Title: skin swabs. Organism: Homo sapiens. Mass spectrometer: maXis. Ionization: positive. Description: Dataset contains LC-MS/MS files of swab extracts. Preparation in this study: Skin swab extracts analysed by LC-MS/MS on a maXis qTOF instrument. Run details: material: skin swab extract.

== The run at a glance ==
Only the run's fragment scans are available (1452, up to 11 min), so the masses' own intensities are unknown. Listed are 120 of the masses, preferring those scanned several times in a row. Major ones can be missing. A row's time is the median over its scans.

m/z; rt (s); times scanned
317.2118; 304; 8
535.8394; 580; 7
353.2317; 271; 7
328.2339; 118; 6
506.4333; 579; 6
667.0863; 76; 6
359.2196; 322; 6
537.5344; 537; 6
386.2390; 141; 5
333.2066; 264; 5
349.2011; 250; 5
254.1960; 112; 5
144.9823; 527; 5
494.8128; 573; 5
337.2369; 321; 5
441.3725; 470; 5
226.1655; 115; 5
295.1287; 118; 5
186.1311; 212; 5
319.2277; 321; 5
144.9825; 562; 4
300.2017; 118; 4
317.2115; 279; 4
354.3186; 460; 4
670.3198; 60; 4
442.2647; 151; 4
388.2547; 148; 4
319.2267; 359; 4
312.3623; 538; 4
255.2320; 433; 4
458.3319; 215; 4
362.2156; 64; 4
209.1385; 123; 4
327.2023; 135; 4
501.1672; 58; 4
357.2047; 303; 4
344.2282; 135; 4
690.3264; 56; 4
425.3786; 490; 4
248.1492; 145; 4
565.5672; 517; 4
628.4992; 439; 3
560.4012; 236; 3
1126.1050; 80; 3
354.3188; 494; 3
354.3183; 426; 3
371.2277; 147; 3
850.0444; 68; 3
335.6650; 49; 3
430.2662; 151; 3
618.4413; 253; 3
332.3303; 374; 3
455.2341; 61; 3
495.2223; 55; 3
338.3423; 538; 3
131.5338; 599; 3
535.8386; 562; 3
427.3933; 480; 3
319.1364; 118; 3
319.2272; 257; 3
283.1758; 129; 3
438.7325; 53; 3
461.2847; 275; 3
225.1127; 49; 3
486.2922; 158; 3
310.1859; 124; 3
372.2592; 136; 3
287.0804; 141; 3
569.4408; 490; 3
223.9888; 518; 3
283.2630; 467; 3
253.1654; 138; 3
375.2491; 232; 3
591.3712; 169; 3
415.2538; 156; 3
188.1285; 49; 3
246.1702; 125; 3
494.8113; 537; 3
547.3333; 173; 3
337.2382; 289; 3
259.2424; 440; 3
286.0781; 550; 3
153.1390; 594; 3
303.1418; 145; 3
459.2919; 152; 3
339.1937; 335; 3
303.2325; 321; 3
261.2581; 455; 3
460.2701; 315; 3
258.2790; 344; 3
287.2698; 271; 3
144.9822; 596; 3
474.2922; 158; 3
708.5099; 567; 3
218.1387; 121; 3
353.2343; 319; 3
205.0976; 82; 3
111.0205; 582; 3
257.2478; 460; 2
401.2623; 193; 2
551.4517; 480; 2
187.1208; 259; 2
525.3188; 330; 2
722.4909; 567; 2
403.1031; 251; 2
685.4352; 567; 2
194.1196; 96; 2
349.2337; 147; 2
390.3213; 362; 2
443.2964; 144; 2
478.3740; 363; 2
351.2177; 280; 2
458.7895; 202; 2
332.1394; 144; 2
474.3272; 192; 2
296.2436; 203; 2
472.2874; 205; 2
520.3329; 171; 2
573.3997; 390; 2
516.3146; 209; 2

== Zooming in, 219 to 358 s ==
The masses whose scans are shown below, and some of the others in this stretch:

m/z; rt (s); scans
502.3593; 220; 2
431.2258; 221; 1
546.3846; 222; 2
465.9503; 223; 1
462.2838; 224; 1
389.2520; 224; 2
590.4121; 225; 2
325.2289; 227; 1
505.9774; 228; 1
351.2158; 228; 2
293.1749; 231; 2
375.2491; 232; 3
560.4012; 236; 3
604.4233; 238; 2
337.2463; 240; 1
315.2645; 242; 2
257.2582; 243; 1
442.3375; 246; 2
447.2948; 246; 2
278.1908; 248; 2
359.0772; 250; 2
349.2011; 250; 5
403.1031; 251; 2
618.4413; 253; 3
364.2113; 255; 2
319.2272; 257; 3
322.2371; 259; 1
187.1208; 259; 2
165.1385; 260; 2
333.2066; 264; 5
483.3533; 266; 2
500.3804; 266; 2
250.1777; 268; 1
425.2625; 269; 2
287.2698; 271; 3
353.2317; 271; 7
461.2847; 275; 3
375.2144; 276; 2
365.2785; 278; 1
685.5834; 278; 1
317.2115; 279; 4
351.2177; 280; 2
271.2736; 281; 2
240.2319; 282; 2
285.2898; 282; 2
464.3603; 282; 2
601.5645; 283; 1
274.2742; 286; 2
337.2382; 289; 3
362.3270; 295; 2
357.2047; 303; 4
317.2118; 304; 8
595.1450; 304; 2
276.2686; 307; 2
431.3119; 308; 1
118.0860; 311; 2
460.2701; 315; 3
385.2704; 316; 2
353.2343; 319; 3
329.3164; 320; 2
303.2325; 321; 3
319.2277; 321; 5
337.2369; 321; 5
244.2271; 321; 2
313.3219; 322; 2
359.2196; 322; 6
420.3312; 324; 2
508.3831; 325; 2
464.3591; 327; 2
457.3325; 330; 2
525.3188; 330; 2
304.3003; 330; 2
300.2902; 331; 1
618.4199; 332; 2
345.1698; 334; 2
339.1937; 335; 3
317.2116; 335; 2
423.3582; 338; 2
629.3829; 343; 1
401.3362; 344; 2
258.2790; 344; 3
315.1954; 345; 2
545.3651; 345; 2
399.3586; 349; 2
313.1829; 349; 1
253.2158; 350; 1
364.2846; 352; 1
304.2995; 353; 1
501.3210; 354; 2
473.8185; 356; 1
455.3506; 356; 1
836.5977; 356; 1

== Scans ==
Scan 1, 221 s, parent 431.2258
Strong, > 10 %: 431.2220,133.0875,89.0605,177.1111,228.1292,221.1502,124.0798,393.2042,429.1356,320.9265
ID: Low-mass fragments fit 89.0605 C4H9O2+. No confident formula. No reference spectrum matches.

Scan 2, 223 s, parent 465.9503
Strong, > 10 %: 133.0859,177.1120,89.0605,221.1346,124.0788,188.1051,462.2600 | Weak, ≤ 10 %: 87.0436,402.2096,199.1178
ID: Low-mass fragments fit 89.0605 C4H9O2+, 87.0436 C4H7O2+. No confident formula. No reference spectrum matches.

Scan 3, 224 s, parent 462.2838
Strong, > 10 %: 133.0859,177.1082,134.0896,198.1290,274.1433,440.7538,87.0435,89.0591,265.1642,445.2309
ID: Low-mass fragments fit 89.0591 C4H9O2+, 87.0435 C4H7O2+. No confident formula. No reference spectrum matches.

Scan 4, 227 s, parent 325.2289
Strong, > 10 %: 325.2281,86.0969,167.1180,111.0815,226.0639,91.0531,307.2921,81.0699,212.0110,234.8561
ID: Tentatively Denatonium, CC[N+](CC)(CC(=O)Nc1c(C)cccc1C)Cc1ccccc1 (C21H29N2O, [M]+).

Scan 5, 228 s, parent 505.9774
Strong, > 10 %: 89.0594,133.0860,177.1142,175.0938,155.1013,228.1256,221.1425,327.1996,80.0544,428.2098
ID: Low-mass fragments fit 89.0594 C4H9O2+. No confident formula. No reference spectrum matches.

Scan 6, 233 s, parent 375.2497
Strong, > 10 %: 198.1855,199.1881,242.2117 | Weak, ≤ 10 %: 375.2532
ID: Likely CCCCCCCCCC(=O)NCCN(CCOCC(=O)O)CC(=O)O (C18H34N2O6, [M+H]+). Likely class: Carboxylic acids and derivatives.
Possible structures for C18H34N2O6 [M+H]+ (probability): CCCCCCCCCC(=O)NCCN(CCOCC(=O)O)CC(=O)O, p=0.71 | other, p=0.29
Annotated peaks: m/z 198.1855 C12H24NO+ from *CCNC(=O)CCCCCCCCC | m/z 242.2117 C14H28NO2+

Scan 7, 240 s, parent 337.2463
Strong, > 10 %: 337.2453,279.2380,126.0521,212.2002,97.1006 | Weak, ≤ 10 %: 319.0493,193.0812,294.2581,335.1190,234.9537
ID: The ion is C17H34N2NaO3+. Another ion of the same compound would help confirm this.

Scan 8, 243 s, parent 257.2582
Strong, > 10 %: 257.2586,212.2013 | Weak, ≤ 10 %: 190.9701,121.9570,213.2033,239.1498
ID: Ion C15H33N2O+, likely [M+H]+ of C15H32N2O; structure open.
Possible structures for C15H32N2O [M+H]+ (probability): N-[3-(dimethylamino)propyl]decanamide, CCCCCCCCCC(=O)NCCCN(C)C, p=0.25 | N-[2-(dimethylamino)ethyl]undecanamide, CCCCCCCCCCC(=O)NCCN(C)C, p=0.07 | other, p=0.68
Annotated peaks: m/z 212.2013 C13H26NO+ (C2H7N lost) | m/z 257.2586 C15H33N2O+ (precursor)

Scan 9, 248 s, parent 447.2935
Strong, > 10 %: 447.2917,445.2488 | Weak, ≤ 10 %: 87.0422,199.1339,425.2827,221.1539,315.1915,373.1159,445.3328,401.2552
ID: Precursor loses C2H6O to 401.2552. Low-mass fragments fit 87.0422 C4H7O2+. No confident formula. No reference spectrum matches.

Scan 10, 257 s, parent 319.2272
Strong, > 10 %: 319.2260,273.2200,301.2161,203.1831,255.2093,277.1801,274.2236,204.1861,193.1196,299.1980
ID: The ion is C20H31O3+.
Possible structures for C20H30O3 [M+H]+ (probability): Isosteviol, CC12CCC3C(CCC4C(C)(C(=O)O)CCCC34C)(CC1=O)C2, p=0.13 | other, p=0.87
Annotated peaks: m/z 255.2093 C19H27+ (CH2O2 + H2O lost) | m/z 273.2200 C19H29O+ (CH2O2 lost) | m/z 277.1801 C17H25O3+ (C3H6 lost) | m/z 301.2161 C20H29O2+ (H2O lost) | m/z 319.2260 C20H31O3+ (precursor)

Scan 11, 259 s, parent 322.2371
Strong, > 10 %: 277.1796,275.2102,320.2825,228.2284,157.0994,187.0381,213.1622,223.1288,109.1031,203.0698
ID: Tentative composition C19H32NO3+. Some main peaks are unassigned, so the spectrum may be mixed.

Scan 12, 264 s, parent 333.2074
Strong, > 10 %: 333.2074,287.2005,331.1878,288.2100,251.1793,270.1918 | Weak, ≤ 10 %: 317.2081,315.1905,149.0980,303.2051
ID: Tentative composition C20H29O4+.

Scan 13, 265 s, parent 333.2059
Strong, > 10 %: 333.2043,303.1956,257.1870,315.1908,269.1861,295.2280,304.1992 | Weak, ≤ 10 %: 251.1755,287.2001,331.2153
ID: Ion C20H29O4+, likely [M+H]+ of C20H28O4; structure open.

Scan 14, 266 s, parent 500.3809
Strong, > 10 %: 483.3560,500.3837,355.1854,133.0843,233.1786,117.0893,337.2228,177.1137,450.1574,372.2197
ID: Tentative composition C24H54NO9+. Another ion of the same compound would help confirm this.

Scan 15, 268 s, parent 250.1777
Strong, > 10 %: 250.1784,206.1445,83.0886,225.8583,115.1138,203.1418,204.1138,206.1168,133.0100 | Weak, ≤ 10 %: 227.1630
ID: Tentative composition C13H25NNaO2+. Another ion of the same compound would help confirm this.

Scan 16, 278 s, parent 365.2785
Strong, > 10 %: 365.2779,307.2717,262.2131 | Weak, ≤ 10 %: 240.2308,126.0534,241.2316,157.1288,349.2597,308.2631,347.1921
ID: Tentatively Lauramidopropyl betaine, CCCCCCCCCCCC(=O)NCCC[N+](C)(C)CC(=O)[O-] or a related isomer (C19H38N2O3, [M+Na]+). A better scan would help confirm this.
Annotated peaks: m/z 240.2308 C15H30NO+ | m/z 365.2779 C19H38N2NaO3+ (precursor)

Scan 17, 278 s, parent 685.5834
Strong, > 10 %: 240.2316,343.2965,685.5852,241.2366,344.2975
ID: Appears at about the same time as scan 16, and together they fit one molecule, C19H38N2O3, as [M+Na]+ there and [2M+H]+ here. That would make the ion C38H77N4O6+.
Annotated peaks: m/z 240.2316 C15H30NO+ | m/z 685.5852 C38H77N4O6+ (precursor)

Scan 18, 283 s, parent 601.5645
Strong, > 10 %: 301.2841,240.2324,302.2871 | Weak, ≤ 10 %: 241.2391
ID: The ion is C34H73N4O4+.
Annotated peaks: m/z 240.2324 C15H30NO+ | m/z 241.2391 C13H29N4+ | m/z 301.2841 C17H37N2O2+

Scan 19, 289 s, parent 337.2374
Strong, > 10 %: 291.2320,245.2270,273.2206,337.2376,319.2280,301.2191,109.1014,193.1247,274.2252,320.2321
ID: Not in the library, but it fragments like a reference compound (C=CC1(C)CC(O)C2(CCC3C(C)(C(=O)O)CCCC3(C)C2=O)C1) offset by +2.0157 = +H2. (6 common, 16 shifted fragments) So [M+H]+ of C20H32O4. The link is tentative.
Annotated peaks: m/z 109.1014 C8H13+ | m/z 245.2270 C18H29+ (C2H4O4 lost) | m/z 273.2206 C19H29O+ (CH2O2 + H2O lost) | m/z 291.2320 C19H31O2+ (CH2O2 lost) | m/z 301.2191 C20H29O2+ (2 H2O lost) | m/z 319.2280 C20H31O3+ (H2O lost) | m/z 337.2376 C20H33O4+ (precursor)

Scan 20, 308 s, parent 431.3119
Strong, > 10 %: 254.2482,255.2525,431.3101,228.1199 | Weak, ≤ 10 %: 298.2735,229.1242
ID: Tentatively CCCCCCCCCCCCCC(=O)N(CCO)CCN(CC(=O)O)CC(=O)O or a related isomer (C22H42N2O6, [M+H]+). Likely class: Carboxylic acids and derivatives. A better scan would help confirm this.
Annotated peaks: m/z 254.2482 C16H32NO+ | m/z 298.2735 C18H36NO2+

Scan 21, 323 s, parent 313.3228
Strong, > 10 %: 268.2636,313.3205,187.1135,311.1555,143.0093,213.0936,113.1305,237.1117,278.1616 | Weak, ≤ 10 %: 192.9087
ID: Tentative composition C19H41N2O+.
Possible structures for C19H40N2O [M+H]+ (probability): N-[3-(dimethylamino)propyl]tetradecanamide, CCCCCCCCCCCCCC(=O)NCCCN(C)C, p=0.17 | other, p=0.83
Annotated peaks: m/z 113.1305 C8H17+ | m/z 268.2636 C17H34NO+ (C2H7N lost) | m/z 313.3205 C19H41N2O+ (precursor)

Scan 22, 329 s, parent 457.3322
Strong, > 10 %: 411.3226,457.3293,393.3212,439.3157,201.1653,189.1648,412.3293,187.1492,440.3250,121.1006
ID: The ion is C29H45O4+.
Annotated peaks: m/z 121.1006 C9H13+ | m/z 187.1492 C14H19+ | m/z 189.1648 C14H21+ | m/z 201.1653 C15H21+ | m/z 411.3226 C28H43O2+ (CH2O2 lost) | m/z 439.3157 C29H43O3+ (H2O lost) | m/z 457.3293 C29H45O4+ (precursor)

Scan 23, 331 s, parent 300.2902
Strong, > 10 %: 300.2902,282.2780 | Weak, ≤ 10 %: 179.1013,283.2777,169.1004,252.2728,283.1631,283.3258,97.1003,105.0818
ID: The ion is C18H38NO2+.
Annotated peaks: m/z 97.1003 C7H13+ | m/z 282.2780 C18H36NO+ (H2O lost) | m/z 300.2902 C18H38NO2+ (precursor)

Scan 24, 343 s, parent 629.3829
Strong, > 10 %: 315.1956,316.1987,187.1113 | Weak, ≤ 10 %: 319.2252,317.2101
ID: The ion is C40H53O6+. Likely class: Prenol lipids.
Annotated peaks: m/z 187.1113 C13H15O+ | m/z 315.1956 C20H27O3+ | m/z 317.2101 C20H29O3+ | m/z 319.2252 C20H31O3+

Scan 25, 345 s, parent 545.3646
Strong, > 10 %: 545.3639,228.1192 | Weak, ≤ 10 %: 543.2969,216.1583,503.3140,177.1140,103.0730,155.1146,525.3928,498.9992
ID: Precursor loses C3H6 to 503.3140. No confident formula. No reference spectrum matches.

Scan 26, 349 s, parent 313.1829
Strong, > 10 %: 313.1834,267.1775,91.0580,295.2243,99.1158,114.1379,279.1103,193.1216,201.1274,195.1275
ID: Precursor loses CH2O2 to 267.1775. Low-mass fragments fit 99.1158 C7H15+. No confident formula. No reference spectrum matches.

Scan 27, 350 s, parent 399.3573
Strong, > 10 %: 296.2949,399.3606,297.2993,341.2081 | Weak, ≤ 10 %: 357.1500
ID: [M+H]+ of C23H46N2O3; probably pendecamaine, CCCCCCCCCCCCCCCC(=O)NCCC[N+](C)(C)CC(=O)[O-] or a near isomer.
Annotated peaks: m/z 296.2949 C19H38NO+ | m/z 399.3606 C23H47N2O3+ (precursor)

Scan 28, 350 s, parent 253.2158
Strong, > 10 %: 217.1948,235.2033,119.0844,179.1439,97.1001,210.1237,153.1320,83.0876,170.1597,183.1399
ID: Ion C16H29O2+, likely [M+H]+ of C16H28O2; structure open.
Possible structures for C16H28O2 [M+H]+ (probability): 5-dodec-3-enyloxolan-2-one, CCCCCCCCC=CCCC1CCC(=O)O1, p=0.10 | Wortmannine F, CCCCCCCCCC1OC(=O)C(C)=CC1C, p=0.04 | 5-[(Z)-dodec-1-enyl]oxolan-2-one, CCCCCCCCCCC=CC1CCC(=O)O1, p=0.03 | other, p=0.83
Annotated peaks: m/z 97.1001 C7H13+ | m/z 119.0844 C9H11+ | m/z 179.1439 C12H19O+ (C4H10O lost) | m/z 183.1399 C11H19O2+ (C5H10 lost) | m/z 217.1948 C16H25+ (2 H2O lost) | m/z 235.2033 C16H27O+ (H2O lost)

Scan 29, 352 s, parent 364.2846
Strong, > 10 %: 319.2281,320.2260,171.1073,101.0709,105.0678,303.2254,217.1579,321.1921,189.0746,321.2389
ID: Precursor loses C2H7N to 319.2281. Low-mass fragments fit 101.0709 C4H9N2O+. No confident formula. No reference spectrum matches.

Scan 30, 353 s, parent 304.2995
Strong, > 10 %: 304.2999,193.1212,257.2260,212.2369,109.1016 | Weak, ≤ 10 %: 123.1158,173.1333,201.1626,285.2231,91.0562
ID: Tentative composition C21H38N+. A better scan would help confirm this.

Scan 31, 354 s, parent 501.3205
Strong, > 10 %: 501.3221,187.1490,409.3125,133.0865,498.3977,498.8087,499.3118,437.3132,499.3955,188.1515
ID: Tentative composition C30H45O6+.

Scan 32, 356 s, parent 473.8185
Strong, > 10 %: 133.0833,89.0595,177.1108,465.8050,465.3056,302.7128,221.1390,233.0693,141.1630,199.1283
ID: Low-mass fragments fit 141.1630 C10H21+, 89.0595 C4H9O2+. No confident formula. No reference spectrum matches.

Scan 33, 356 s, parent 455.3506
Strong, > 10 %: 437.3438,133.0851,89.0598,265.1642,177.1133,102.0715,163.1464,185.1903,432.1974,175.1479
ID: Tentative composition C30H47O3+.

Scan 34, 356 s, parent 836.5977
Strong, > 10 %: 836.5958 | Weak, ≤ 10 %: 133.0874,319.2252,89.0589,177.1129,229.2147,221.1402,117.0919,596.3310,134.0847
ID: Low-mass fragments fit 89.0589 C4H9O2+. No confident formula. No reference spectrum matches.

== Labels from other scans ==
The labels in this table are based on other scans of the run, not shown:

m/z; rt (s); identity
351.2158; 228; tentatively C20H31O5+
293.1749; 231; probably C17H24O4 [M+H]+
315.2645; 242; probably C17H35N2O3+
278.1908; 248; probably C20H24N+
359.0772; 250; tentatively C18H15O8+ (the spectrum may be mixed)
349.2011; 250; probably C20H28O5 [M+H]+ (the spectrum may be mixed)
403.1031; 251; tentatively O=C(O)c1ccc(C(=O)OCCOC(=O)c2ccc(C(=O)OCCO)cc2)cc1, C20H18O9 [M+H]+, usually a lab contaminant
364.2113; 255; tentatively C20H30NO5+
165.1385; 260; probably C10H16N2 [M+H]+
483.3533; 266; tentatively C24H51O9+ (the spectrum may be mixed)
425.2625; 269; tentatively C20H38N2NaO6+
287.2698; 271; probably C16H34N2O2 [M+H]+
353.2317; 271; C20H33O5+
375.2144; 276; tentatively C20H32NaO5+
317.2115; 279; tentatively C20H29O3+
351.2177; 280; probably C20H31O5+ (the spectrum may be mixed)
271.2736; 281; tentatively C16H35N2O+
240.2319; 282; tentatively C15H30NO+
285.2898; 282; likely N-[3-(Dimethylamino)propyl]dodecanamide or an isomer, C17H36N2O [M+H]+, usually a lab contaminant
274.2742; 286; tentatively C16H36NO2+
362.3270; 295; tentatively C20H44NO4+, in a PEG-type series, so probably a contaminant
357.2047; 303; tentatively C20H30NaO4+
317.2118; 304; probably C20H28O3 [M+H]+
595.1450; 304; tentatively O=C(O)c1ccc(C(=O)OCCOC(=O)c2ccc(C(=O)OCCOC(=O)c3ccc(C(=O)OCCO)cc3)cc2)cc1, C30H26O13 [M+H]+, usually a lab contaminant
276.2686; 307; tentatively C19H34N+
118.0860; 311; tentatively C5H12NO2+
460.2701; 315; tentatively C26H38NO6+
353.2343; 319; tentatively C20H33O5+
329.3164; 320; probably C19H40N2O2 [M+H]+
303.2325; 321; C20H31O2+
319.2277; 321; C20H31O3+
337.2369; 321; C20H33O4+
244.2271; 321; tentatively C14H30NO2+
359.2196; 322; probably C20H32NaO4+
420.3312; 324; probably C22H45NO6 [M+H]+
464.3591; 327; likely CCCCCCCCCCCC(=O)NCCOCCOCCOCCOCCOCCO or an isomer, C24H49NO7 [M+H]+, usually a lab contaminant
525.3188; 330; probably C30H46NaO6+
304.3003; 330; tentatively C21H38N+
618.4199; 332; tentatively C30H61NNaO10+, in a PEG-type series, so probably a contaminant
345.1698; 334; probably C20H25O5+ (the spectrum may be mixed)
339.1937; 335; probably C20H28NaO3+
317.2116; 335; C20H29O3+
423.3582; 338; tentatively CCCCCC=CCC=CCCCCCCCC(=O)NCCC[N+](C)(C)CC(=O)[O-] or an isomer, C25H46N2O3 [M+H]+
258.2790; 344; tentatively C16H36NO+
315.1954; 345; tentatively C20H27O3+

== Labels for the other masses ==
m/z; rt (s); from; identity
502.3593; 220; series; likely a PEG-type polymer or detergent, in a series 44.026 Da apart in neutral mass
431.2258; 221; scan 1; unknown
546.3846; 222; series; likely a PEG-type polymer or detergent, in a series 44.026 Da apart in neutral mass
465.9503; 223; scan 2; unknown
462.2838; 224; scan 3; unknown
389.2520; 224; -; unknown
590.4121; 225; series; likely a PEG-type polymer or detergent, in a series 44.026 Da apart in neutral mass
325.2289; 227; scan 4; tentatively Denatonium, C21H29N2O [M]+, usually a lab contaminant
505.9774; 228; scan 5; unknown
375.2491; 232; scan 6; likely CCCCCCCCCC(=O)NCCN(CCOCC(=O)O)CC(=O)O, C18H34N2O6 [M+H]+
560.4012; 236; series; likely a PEG-type polymer or detergent, in a series 44.026 Da apart in neutral mass
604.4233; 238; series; likely a PEG-type polymer or detergent, in a series 44.026 Da apart in neutral mass
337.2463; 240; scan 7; probably C17H34N2NaO3+
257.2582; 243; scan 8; probably C15H32N2O [M+H]+
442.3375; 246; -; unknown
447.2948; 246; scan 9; unknown
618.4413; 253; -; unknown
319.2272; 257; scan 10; C20H31O3+
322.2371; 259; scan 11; tentatively C19H32NO3+ (the spectrum may be mixed)
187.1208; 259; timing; probably [M+Na]+ of the molecule that gives 165.1385 (C10H16N2)
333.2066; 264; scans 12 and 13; probably C20H28O4 [M+H]+
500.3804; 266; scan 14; tentatively C24H54NO9+
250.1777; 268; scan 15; tentatively C13H25NNaO2+
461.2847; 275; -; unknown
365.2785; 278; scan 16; tentatively Lauramidopropyl betaine or an isomer, C19H38N2O3 [M+Na]+, usually a lab contaminant
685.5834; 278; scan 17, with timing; probably [2M+H]+ of the molecule that gives 365.2785 (tentatively Lauramidopropyl betaine or an isomer), usually a lab contaminant
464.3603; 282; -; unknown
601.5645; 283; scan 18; C34H73N4O4+
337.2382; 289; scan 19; probably C20H32O4 [M+H]+
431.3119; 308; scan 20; tentatively CCCCCCCCCCCCCC(=O)N(CCO)CCN(CC(=O)O)CC(=O)O or an isomer, C22H42N2O6 [M+H]+, usually a lab contaminant
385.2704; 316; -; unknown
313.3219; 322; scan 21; tentatively C19H41N2O+
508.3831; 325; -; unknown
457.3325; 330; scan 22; C29H45O4+
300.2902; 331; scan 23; C18H38NO2+
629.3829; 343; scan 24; C40H53O6+
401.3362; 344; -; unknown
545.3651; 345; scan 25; unknown
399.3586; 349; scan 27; likely pendecamaine or an isomer, C23H46N2O3 [M+H]+, usually a lab contaminant
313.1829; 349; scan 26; unknown
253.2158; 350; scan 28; probably C16H28O2 [M+H]+
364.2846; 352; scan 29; unknown
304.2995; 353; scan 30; tentatively C21H38N+
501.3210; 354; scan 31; tentatively C30H45O6+
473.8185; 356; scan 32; unknown
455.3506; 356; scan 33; tentatively C30H47O3+
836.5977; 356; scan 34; unknown

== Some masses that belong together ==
- At 260 s, 2 masses probably come from one molecule, C10H16N2: 165.1385 [M+H]+ and 187.1208 [M+Na]+.
- At 278 s, 2 masses probably come from one molecule, tentatively Lauramidopropyl betaine or an isomer (C19H38N2O3), usually a lab contaminant: 365.2785 [M+Na]+ and 685.5834 [2M+H]+.